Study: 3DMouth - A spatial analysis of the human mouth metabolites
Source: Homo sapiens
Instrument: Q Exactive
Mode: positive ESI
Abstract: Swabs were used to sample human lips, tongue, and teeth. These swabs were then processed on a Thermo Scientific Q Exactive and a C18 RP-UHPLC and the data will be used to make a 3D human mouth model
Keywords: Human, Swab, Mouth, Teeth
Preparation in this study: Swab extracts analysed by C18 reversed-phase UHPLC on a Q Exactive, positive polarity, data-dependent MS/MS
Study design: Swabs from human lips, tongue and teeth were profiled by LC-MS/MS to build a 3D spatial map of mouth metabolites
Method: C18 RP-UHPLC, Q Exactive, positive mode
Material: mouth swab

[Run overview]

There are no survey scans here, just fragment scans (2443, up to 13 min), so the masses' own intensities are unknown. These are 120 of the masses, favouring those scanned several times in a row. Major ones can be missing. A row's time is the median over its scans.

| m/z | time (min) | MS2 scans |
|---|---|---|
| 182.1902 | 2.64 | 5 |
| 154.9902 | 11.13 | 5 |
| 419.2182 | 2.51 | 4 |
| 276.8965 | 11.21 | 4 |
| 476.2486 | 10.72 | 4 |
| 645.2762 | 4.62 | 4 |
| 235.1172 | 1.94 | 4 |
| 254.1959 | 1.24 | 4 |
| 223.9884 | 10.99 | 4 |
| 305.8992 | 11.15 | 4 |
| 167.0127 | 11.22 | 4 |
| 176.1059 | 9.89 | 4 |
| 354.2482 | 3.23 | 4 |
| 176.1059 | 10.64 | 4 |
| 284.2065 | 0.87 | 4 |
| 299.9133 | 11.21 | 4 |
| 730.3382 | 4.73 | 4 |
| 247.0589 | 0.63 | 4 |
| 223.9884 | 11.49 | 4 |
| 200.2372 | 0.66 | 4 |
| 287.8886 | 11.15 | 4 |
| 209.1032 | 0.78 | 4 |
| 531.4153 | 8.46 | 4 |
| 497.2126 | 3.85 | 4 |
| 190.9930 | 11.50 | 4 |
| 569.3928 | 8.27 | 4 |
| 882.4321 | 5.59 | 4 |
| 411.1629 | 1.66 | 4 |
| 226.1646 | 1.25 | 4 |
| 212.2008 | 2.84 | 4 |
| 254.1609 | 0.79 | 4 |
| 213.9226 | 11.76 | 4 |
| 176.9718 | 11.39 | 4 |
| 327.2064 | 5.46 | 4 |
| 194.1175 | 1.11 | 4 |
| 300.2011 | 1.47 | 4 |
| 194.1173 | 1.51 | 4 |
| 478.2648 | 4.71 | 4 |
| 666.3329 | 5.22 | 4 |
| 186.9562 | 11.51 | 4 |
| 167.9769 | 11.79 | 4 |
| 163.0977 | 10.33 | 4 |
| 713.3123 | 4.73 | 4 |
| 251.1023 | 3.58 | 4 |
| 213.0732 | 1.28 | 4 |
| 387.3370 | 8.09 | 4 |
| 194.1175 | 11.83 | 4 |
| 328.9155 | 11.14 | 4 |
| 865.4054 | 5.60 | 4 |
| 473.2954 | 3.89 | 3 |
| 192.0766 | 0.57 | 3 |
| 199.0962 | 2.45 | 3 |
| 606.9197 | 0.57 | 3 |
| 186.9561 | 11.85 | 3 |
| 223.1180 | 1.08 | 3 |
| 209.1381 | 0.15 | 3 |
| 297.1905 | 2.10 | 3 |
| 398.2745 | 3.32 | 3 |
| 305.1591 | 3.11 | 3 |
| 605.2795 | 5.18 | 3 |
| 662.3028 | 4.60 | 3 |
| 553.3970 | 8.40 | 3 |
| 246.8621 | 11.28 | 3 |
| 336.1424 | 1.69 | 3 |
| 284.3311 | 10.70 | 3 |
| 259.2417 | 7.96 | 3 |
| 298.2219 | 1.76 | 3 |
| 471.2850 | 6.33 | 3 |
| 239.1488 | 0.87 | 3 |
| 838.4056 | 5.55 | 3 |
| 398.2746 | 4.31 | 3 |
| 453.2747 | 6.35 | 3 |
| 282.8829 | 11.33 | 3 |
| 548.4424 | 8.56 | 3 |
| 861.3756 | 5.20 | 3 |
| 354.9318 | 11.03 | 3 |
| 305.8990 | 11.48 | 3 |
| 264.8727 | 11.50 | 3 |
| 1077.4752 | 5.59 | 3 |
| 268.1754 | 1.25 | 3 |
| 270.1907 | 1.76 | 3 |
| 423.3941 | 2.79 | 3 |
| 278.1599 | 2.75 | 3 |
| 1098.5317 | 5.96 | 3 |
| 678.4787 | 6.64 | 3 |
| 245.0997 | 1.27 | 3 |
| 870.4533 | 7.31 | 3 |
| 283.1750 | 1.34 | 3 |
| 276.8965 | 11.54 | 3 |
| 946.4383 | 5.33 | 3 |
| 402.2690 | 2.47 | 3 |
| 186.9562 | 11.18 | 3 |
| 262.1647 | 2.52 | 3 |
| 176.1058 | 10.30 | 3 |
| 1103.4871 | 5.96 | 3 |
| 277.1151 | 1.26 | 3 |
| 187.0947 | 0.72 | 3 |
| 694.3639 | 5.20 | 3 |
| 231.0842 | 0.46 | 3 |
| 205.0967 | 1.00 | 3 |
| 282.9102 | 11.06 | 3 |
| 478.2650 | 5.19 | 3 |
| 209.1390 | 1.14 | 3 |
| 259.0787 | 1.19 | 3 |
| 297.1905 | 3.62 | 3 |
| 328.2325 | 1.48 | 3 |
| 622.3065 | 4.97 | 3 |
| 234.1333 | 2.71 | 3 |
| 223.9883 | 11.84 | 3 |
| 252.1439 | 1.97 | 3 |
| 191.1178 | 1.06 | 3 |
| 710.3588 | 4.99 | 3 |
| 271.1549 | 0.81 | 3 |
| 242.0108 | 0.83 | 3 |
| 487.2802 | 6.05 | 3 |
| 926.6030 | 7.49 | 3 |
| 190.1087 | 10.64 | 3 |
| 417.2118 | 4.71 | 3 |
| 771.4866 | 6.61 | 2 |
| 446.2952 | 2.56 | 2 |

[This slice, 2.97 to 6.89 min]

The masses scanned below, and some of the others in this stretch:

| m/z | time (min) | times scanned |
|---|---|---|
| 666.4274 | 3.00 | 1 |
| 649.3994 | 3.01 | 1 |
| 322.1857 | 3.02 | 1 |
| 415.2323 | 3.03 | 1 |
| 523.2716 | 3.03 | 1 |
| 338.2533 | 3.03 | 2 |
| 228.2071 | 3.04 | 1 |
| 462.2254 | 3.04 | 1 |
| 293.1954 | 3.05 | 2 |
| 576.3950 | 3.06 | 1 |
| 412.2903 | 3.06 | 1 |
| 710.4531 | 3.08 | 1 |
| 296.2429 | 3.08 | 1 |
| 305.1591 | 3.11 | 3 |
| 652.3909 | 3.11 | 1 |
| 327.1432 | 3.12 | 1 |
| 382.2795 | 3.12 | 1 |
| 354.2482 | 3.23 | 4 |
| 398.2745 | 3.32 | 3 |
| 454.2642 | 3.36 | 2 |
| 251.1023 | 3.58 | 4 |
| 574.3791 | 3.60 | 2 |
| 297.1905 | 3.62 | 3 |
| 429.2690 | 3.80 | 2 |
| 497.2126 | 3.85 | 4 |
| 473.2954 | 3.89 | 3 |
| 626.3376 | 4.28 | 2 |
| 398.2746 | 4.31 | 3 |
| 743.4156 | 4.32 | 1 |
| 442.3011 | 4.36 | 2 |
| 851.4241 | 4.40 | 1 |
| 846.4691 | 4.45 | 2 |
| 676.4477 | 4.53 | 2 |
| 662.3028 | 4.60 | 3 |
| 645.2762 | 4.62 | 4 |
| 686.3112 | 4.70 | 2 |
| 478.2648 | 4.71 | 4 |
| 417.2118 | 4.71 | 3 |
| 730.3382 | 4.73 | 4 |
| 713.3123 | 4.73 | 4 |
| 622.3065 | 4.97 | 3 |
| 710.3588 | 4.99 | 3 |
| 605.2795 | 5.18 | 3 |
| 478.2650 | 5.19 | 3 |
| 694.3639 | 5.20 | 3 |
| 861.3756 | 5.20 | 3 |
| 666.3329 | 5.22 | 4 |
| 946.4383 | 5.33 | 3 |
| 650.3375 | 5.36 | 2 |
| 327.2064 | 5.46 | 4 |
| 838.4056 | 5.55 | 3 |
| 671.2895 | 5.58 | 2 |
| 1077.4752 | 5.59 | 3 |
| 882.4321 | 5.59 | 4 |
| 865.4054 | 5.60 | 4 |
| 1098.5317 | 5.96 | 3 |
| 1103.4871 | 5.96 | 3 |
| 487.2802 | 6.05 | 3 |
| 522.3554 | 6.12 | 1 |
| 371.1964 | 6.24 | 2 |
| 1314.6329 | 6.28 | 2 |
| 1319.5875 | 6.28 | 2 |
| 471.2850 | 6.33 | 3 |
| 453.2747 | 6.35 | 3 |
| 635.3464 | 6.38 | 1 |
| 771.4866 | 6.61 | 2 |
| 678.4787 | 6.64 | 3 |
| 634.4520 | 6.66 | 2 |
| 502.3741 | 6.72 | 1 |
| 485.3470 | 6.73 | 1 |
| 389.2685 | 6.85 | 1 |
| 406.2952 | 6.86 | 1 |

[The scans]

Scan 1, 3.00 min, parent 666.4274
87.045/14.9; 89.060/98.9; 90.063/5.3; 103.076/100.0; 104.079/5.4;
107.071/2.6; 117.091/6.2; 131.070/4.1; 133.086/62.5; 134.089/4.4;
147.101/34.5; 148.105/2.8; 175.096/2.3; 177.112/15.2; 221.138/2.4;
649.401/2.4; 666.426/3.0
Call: [M+NH4]+ of C29H60O15, probably COCCOCCOCCOCCOCCOCCOCCOCCOCCOCCOCCOCCOCCOCCO. Class: Organooxygen compounds.
Chance of each structure for C29H60O15 [M+NH4]+:
  COCCOCCOCCOCCOCCOCCOCCOCCOCCOCCOCCOCCOCCOCCO, p=0.72
  none of these, p=0.28
Assigned peaks:
  666.426 = precursor
  177.112 = C8H17O4+
  147.101 = C7H15O3+ (*CCOCCOCCOC)
  131.070 = C6H11O3+
  117.091 = C6H13O2+
  103.076 = C5H11O2+ (*CCOCCOC)
  89.060 = C4H9O2+
  87.045 = C4H7O2+

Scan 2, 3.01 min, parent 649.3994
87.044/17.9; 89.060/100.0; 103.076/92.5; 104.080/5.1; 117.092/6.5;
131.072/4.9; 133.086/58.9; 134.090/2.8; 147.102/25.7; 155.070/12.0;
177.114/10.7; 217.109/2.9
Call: Elutes with scan 1, and together they fit one molecule, C29H60O15, as [M+NH4]+ there and [M+H]+ here. Tentatively COCCOCCOCCOCCOCCOCCOCCOCCOCCOCCOCCOCCOCCOCCO or a related isomer (C29H60O15, [M+H]+).
Chance of each structure for C29H60O15 [M+H]+:
  COCCOCCOCCOCCOCCOCCOCCOCCOCCOCCOCCOCCOCCOCCO, p=0.40
  none of these, p=0.60
Assigned peaks:
  147.102 = C7H15O3+
  103.076 = C5H11O2+
  89.060 = C4H9O2+
  87.044 = C4H7O2+

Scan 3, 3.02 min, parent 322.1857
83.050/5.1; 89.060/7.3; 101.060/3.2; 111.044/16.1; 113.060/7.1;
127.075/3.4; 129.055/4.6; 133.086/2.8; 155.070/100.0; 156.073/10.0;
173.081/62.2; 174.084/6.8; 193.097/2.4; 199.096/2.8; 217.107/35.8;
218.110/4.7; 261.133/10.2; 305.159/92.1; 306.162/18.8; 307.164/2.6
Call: Tentatively 1,4,7,10,13-pentaoxacyclononadecane-14,19-dione, O=C1CCCCC(=O)OCCOCCOCCOCCO1 (C14H24O7, [M+NH4]+).
Chance of each structure for C14H24O7 [M+NH4]+:
  1,4,7,10,13-pentaoxacyclononadecane-14,19-dione, O=C1CCCCC(=O)OCCOCCOCCOCCO1, p=0.52
  none of these, p=0.48
Assigned peaks:
  305.159 = C14H25O7+ (NH3 lost)
  261.133 = C12H21O6+ (C2H7NO lost)
  217.107 = C10H17O5+
  173.081 = C8H13O4+
  129.055 = C6H9O3+
  113.060 = C6H9O2+
  111.044 = C6H7O2+
  89.060 = C4H9O2+
  83.050 = C5H7O+

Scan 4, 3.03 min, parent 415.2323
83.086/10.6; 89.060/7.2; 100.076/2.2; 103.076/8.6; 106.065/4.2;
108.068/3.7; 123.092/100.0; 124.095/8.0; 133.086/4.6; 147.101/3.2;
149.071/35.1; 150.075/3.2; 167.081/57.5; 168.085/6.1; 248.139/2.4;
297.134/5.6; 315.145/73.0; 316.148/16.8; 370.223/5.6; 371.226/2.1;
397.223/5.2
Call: Best ion formula, uncertain: C22H31N4O4+.
Assigned peaks:
  397.223 = C22H29N4O3+ (H2O lost)
  315.145 = C16H19N4O3+
  297.134 = C16H17N4O2+
  167.081 = C8H11N2O2+
  149.071 = C8H9N2O+
  123.092 = C7H11N2+
  106.065 = C7H8N+
  103.076 = C5H11O2+
  83.086 = C6H11+

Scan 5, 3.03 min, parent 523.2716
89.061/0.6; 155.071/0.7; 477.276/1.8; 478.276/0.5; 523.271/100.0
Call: Composition C22H44NaO12+; not identified further. Another ion of the same compound would help confirm this.

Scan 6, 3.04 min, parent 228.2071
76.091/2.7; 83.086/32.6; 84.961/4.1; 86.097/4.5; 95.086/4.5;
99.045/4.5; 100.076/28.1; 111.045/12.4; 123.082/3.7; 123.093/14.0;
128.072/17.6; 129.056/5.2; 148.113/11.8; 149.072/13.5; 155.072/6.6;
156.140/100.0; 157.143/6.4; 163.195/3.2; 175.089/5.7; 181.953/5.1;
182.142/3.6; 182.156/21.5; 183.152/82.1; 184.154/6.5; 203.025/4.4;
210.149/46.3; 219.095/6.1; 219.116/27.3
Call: Best ion formula, uncertain: C12H26N3O+. A better scan would help confirm this. Some main peaks are unassigned, so the spectrum may be mixed.

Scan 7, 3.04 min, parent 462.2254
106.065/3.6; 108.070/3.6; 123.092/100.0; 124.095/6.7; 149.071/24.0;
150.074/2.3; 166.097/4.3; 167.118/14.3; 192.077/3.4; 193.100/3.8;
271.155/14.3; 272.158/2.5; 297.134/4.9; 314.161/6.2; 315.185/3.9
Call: Best ion formula, uncertain: C24H28N7O3+. Another ion of the same compound would help confirm this.
Assigned peaks:
  314.161 = C16H20N5O2+
  271.155 = C15H19N4O+
  167.118 = C9H15N2O+
  166.097 = C8H12N3O+
  149.071 = C8H9N2O+
  123.092 = C7H11N2+

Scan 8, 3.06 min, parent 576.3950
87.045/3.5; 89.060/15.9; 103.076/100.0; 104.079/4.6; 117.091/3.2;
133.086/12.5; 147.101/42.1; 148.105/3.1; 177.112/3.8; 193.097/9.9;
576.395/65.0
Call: Ion C26H58NO12+, likely [M+NH4]+ of C26H54O12; structure open. Class: Organooxygen compounds.
Chance of each structure for C26H54O12 [M+NH4]+:
  COCCOCCOCCOCCOCCOCCOCCOCCOCCOCCOCCOC(C)C, p=0.47
  CCCOCCOCCOCCOCCOCCOCCOCCOCCOCCOCCOCCOC, p=0.10
  CCOCCOCCOCCOCCOCCOCCOCCOCCOCCOCCOCCOCC, p=0.03
  none of these, p=0.40
Assigned peaks:
  576.395 = precursor
  147.101 = C7H15O3+
  103.076 = C5H11O2+
  89.060 = C4H9O2+

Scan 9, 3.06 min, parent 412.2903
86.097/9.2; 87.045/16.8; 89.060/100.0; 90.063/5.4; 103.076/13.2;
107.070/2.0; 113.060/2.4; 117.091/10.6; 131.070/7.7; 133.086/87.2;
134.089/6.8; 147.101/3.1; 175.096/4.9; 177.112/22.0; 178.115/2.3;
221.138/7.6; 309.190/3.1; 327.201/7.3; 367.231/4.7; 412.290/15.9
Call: Best ion formula, uncertain: C19H42NO8+.
Assigned peaks:
  412.290 = precursor
  367.231 = C17H35O8+ (C2H7N lost)
  327.201 = C14H31O8+ (C5H11N lost)
  221.138 = C10H21O5+
  177.112 = C8H17O4+
  175.096 = C8H15O4+
  131.070 = C6H11O3+
  117.091 = C6H13O2+
  103.076 = C5H11O2+
  89.060 = C4H9O2+
  87.045 = C4H7O2+

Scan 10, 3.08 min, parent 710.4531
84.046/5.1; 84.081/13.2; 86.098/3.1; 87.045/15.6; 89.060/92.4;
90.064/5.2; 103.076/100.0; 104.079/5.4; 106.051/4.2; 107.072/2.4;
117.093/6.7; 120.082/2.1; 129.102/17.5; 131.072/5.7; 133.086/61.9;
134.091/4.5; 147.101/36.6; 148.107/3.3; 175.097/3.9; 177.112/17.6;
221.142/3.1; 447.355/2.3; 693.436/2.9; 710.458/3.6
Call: Tentatively COCCOCCOCCOCCOCCOCCOCCOCCOCCOCCOCCOCCOCCOCCOCCO (C31H64O16, [M+NH4]+). Class: Organooxygen compounds.
Chance of each structure for C31H64O16 [M+NH4]+:
  COCCOCCOCCOCCOCCOCCOCCOCCOCCOCCOCCOCCOCCOCCOCCO, p=0.62
  none of these, p=0.38
Assigned peaks:
  710.458 = precursor
  177.112 = C8H17O4+
  147.101 = C7H15O3+
  103.076 = C5H11O2+
  89.060 = C4H9O2+

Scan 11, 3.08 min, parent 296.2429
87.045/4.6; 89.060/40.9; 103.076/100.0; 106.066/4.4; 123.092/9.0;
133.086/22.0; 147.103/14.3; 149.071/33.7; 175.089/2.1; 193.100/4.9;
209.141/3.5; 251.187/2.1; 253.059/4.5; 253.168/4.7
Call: Best ion formula, uncertain: C14H34NO5+.
Chance of each structure for C14H30O5 [M+NH4]+:
  1-[2-[2-[2-(2-methoxyethoxy)ethoxy]ethoxy]ethoxy]pentane, CCCCCOCCOCCOCCOCCOC, p=0.18
  CCC(C)COCCOCCOCCOCCOC, p=0.09
  COCCOCCOCCOCCOCCC(C)C, p=0.03
  none of these, p=0.70
Assigned peaks:
  103.076 = C5H11O2+
  89.060 = C4H9O2+

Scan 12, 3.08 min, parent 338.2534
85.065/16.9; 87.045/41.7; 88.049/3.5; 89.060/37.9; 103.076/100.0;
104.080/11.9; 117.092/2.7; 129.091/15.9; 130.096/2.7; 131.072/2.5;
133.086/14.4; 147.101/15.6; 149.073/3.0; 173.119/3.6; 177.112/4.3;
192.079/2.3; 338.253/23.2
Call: Best ion formula, uncertain: C16H36NO6+.
Chance of each structure for C16H32O6 [M+NH4]+:
  C=CCOCCOCCOCCOCCOCCOC(C)C, p=0.13
  C=CCOCCOCCOCCOCCOCCOCCC (in silico), p=0.09
  none of these, p=0.78
Assigned peaks:
  338.253 = precursor
  177.112 = C8H17O4+
  147.101 = C7H15O3+
  129.091 = C7H13O2+
  103.076 = C5H11O2+
  89.060 = C4H9O2+
  87.045 = C4H7O2+
  85.065 = C5H9O+

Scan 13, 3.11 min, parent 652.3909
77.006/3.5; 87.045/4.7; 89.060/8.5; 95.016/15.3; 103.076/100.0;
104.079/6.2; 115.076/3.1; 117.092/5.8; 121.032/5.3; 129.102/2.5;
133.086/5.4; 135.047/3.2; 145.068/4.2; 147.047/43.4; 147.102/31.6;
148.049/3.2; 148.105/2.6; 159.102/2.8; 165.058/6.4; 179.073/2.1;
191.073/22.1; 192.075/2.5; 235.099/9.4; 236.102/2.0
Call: Best ion formula, uncertain: C28H62NO13S+.
Assigned peaks:
  165.058 = C6H13O3S+
  147.102 = C7H15O3+
  147.047 = C6H11O2S+
  145.068 = C7H13OS+
  121.032 = C4H9O2S+
  117.092 = C6H13O2+
  103.076 = C5H11O2+
  95.016 = C2H7O2S+
  89.060 = C4H9O2+
  87.045 = C4H7O2+

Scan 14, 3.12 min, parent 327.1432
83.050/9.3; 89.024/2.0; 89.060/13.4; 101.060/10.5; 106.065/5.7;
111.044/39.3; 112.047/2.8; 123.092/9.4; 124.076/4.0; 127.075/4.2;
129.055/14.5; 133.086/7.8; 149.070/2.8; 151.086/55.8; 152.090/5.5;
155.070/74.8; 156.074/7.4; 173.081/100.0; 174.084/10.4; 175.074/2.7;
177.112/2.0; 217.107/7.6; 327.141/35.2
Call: Ion C14H24NaO7+, likely [M+Na]+ of C14H24O7; structure open. Another ion of the same compound would help confirm this.
Assigned peaks:
  327.141 = precursor
  217.107 = C10H17O5+
  173.081 = C8H13O4+
  129.055 = C6H9O3+
  127.075 = C7H11O2+
  111.044 = C6H7O2+
  101.060 = C5H9O2+
  89.060 = C4H9O2+
  83.050 = C5H7O+

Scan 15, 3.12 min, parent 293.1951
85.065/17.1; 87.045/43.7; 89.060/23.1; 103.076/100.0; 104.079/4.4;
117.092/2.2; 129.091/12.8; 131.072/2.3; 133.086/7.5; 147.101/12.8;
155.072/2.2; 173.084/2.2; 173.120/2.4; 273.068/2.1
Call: Ion C14H29O6+, likely [M+H]+ of C14H28O6; structure open.
Chance of each structure for C14H28O6 [M+H]+:
  C=CCOCCOCCOCCOCCOCCOC, p=0.47
  2,12-dimethyl-1,4,7,10,13,16-hexaoxacyclooctadecane, CC1COCCOCCOCC(C)OCCOCCO1, p=0.03
  none of these, p=0.50
Assigned peaks:
  147.101 = C7H15O3+
  129.091 = C7H13O2+
  103.076 = C5H11O2+
  89.060 = C4H9O2+
  87.045 = C4H7O2+
  85.065 = C5H9O+

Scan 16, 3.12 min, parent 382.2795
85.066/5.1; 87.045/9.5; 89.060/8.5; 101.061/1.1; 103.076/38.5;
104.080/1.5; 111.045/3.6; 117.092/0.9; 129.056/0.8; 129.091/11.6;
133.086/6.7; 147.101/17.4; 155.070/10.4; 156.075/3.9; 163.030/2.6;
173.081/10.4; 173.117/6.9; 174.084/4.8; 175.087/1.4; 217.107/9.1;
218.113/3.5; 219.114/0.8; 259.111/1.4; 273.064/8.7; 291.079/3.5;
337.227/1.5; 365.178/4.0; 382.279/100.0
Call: Ranked ion formulas (unconfirmed): C18H40NO7+ 0.60. Assuming C18H40NO7+: fragments: 173.117 C9H17O3+, 173.081 C8H13O4+, 147.101 C7H15O3+, 129.091 C7H13O2+, 103.076 C5H11O2+, 89.060 C4H9O2+. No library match.

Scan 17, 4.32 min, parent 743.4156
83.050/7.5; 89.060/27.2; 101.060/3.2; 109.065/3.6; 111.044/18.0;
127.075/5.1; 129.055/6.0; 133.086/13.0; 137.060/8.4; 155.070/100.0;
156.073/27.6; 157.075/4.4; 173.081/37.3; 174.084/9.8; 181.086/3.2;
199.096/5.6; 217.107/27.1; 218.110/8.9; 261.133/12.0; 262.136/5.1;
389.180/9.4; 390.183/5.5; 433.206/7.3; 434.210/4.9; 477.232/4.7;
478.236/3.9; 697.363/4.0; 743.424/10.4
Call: Small ions: 89.060 C4H9O2+, 83.050 C5H7O+. Commonly read as 89.060 (polyethylene glycol unit), though other structures fit. No formula scored well. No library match.

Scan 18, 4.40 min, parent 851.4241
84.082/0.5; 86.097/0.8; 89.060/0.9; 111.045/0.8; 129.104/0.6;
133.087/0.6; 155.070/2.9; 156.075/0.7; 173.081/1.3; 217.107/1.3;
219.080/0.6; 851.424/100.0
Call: Small ions: 89.060 C4H9O2+, 86.097 C5H12N+. Commonly read as 89.060 (polyethylene glycol unit), 86.097 (leucine or isoleucine immonium), though other structures fit. No formula scored well. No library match.

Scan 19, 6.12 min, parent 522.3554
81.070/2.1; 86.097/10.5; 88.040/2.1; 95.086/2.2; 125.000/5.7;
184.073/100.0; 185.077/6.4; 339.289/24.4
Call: Composition C26H53NO7P+; not identified further. Class: Glycerophospholipids.
Assigned peaks:
  339.289 = C21H39O3+
  184.073 = C5H15NO4P+
  125.000 = C2H6O4P+
  86.097 = C5H12N+

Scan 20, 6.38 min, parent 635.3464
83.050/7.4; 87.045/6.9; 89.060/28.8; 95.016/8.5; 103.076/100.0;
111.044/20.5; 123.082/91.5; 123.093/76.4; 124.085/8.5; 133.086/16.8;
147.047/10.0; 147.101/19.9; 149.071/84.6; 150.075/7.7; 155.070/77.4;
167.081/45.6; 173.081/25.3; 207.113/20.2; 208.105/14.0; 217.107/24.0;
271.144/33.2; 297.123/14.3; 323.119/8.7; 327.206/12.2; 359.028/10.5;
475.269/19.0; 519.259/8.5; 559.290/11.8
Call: Small ions: 103.076 C5H11O2+, 89.060 C4H9O2+, 87.045 C4H7O2+. Commonly read as 89.060 (polyethylene glycol unit), though other structures fit. No formula scored well. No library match.

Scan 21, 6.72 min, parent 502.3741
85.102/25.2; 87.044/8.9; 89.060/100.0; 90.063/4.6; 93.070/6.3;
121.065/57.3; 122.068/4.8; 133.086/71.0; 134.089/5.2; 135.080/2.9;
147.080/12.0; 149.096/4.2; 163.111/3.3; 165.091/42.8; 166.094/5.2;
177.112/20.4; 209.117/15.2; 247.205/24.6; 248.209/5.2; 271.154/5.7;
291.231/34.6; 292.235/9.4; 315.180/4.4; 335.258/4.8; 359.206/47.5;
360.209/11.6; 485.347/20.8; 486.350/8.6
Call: Composition C27H52NO7+; not identified further. Class: Benzene and substituted derivatives.
Assigned peaks:
  485.347 = C27H49O7+ (NH3 lost)
  359.206 = C18H31O7+
  315.180 = C16H27O6+
  271.154 = C14H23O5+
  247.205 = C17H27O+
  209.117 = C12H17O3+
  165.091 = C10H13O2+
  149.096 = C10H13O+
  147.080 = C10H11O+
  121.065 = C8H9O+
  93.070 = C7H9+
  87.044 = C4H7O2+
  85.102 = C6H13+

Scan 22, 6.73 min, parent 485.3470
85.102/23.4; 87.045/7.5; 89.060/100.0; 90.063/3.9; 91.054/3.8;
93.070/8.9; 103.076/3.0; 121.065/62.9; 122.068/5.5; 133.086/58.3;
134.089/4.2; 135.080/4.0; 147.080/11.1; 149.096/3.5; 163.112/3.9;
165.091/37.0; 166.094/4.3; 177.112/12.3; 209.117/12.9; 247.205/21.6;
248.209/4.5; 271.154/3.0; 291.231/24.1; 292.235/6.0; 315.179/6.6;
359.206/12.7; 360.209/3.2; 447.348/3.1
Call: Tentatively CCCCCCCCCc1ccc(OCCOCCOCCOCCOCCOCCO)cc1 or a related isomer (C27H48O7, [M+H]+). Class: Benzene and substituted derivatives.
Chance of each structure for C27H48O7 [M+H]+:
  CCCCCCCCCc1ccc(OCCOCCOCCOCCOCCOCCO)cc1, p=0.12
  CCCCCCC(C)(C)c1ccc(OCCOCCOCCOCCOCCOCCO)cc1, p=0.12
  none of these, p=0.76
Assigned peaks:
  359.206 = C18H31O7+
  315.179 = C16H27O6+
  291.231 = C19H31O2+
  247.205 = C17H27O+
  209.117 = C12H17O3+
  165.091 = C10H13O2+
  147.080 = C10H11O+
  121.065 = C8H9O+
  93.070 = C7H9+
  87.045 = C4H7O2+
  85.102 = C6H13+

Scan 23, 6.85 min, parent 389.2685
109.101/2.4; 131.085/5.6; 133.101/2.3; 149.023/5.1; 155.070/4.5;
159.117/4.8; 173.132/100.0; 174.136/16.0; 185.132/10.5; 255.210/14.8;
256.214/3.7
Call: Composition C24H37O4+; not identified further. Class: Prenol lipids.
Assigned peaks:
  255.210 = C19H27+
  185.132 = C14H17+
  173.132 = C13H17+
  159.117 = C12H15+
  149.023 = C8H5O3+
  131.085 = C10H11+

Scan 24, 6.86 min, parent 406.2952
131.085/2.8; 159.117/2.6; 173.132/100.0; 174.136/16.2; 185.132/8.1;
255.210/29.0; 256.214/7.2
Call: Composition C24H40NO4+; not identified further. Class: Prenol lipids.
Assigned peaks:
  255.210 = C19H27+
  185.132 = C14H17+
  173.132 = C13H17+

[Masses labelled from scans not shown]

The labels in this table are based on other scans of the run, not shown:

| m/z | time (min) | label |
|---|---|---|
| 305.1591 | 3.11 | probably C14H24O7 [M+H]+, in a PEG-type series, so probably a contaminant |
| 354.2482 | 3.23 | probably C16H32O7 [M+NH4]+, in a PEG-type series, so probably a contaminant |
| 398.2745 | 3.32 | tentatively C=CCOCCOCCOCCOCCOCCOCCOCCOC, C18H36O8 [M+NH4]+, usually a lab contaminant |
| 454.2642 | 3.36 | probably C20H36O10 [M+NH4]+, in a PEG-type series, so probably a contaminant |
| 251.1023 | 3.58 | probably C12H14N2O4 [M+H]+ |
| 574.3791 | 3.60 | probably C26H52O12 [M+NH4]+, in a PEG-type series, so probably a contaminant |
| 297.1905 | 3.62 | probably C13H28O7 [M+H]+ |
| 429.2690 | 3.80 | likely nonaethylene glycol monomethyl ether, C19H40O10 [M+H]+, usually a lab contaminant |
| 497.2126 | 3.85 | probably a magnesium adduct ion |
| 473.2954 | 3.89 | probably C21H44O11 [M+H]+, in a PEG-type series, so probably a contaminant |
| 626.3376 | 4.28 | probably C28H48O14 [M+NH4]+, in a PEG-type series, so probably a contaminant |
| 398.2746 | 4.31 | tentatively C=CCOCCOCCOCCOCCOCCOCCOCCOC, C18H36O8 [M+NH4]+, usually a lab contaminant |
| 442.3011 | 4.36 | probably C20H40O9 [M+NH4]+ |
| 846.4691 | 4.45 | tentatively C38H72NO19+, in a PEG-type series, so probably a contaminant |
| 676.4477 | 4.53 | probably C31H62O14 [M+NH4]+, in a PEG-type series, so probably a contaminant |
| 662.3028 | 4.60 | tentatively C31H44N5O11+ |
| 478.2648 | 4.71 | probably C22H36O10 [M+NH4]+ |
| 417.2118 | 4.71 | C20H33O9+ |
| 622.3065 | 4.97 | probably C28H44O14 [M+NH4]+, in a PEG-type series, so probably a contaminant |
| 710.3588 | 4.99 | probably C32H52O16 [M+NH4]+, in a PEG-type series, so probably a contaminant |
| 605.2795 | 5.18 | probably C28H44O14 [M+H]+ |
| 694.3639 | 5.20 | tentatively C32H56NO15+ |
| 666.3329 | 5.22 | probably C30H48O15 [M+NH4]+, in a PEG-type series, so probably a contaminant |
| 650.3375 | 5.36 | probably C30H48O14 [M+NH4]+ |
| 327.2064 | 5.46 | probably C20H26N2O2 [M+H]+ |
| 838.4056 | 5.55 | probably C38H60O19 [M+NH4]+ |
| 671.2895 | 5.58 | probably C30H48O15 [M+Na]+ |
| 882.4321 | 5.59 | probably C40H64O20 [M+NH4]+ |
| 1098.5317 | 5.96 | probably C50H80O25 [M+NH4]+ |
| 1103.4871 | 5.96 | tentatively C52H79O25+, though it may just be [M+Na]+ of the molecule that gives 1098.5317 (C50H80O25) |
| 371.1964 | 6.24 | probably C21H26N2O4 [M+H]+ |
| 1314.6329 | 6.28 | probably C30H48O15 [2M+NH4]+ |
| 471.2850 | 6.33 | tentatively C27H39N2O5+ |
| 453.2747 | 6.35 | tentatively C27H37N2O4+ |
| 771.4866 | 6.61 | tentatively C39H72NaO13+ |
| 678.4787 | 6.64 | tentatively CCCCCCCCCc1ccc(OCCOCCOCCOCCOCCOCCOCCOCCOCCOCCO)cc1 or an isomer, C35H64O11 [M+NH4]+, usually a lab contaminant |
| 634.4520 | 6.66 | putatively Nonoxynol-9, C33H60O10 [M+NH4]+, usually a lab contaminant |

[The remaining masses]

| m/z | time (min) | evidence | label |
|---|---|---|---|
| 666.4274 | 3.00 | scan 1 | likely COCCOCCOCCOCCOCCOCCOCCOCCOCCOCCOCCOCCOCCOCCO, C29H60O15 [M+NH4]+, usually a lab contaminant |
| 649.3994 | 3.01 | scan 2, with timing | probably [M+H]+ of the molecule that gives 666.4274 (likely COCCOCCOCCOCCOCCOCCOCCOCCOCCOCCOCCOCCOCCOCCO), usually a lab contaminant |
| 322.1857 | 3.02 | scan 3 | tentatively 1,4,7,10,13-pentaoxacyclononadecane-14,19-dione, C14H24O7 [M+NH4]+, usually a lab contaminant |
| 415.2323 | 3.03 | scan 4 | tentatively C22H31N4O4+ |
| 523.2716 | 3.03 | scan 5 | probably C22H44NaO12+ |
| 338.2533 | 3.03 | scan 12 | tentatively C16H36NO6+, in a PEG-type series, so probably a contaminant |
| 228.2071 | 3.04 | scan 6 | tentatively C12H26N3O+ (the spectrum may be mixed) |
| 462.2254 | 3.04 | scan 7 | tentatively C24H28N7O3+ |
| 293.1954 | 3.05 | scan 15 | probably C14H28O6 [M+H]+, in a PEG-type series, so probably a contaminant |
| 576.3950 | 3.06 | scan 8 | probably C26H54O12 [M+NH4]+ |
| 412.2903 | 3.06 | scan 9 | tentatively C19H42NO8+ |
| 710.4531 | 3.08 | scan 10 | tentatively COCCOCCOCCOCCOCCOCCOCCOCCOCCOCCOCCOCCOCCOCCOCCO, C31H64O16 [M+NH4]+, usually a lab contaminant |
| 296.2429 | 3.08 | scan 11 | tentatively C14H34NO5+ |
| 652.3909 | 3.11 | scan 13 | tentatively C28H62NO13S+ |
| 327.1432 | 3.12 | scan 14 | probably C14H24O7 [M+Na]+ |
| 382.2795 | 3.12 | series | probably an ethoxylated polymer, one of a series with steps of C2H4O |
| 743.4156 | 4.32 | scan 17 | unknown |
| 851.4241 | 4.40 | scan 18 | unknown |
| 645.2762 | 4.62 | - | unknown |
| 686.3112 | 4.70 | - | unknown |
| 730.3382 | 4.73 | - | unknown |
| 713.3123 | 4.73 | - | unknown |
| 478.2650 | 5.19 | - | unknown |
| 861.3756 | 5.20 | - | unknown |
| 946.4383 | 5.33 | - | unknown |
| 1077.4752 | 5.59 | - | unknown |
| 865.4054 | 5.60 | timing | probably [M+H]+ of the molecule that gives 882.4321 (C40H64O20) |
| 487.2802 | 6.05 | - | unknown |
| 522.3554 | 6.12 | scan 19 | C26H53NO7P+ |
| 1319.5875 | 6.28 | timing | probably [2M+Na]+ of the molecule that gives 1314.6329 (C30H48O15) |
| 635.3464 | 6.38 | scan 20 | unknown |
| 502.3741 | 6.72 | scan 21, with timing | probably [M+NH4]+ of the molecule that gives 485.3470 (tentatively CCCCCCCCCc1ccc(OCCOCCOCCOCCOCCOCCO)cc1 or an isomer), usually a lab contaminant |
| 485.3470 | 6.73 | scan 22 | tentatively CCCCCCCCCc1ccc(OCCOCCOCCOCCOCCOCCO)cc1 or an isomer, C27H48O7 [M+H]+, usually a lab contaminant |
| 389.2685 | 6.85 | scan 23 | C24H37O4+ |
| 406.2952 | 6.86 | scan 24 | C24H40NO4+ |

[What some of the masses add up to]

- At 3.00 min, 2 masses probably come from one molecule, likely COCCOCCOCCOCCOCCOCCOCCOCCOCCOCCOCCOCCOCCOCCO (C29H60O15), usually a lab contaminant: 666.4274 [M+NH4]+ and 649.3994 [M+H]+.
- At 5.59 min, 2 masses probably come from one molecule, C40H64O20: 882.4321 [M+NH4]+ and 865.4054 [M+H]+.
- At 6.28 min, 2 masses probably come from one molecule, C30H48O15: 1314.6329 [2M+NH4]+ and 1319.5875 [2M+Na]+.
- At 6.73 min, 2 masses probably come from one molecule, tentatively CCCCCCCCCc1ccc(OCCOCCOCCOCCOCCOCCO)cc1 or an isomer (C27H48O7), usually a lab contaminant: 485.3470 [M+H]+ and 502.3741 [M+NH4]+.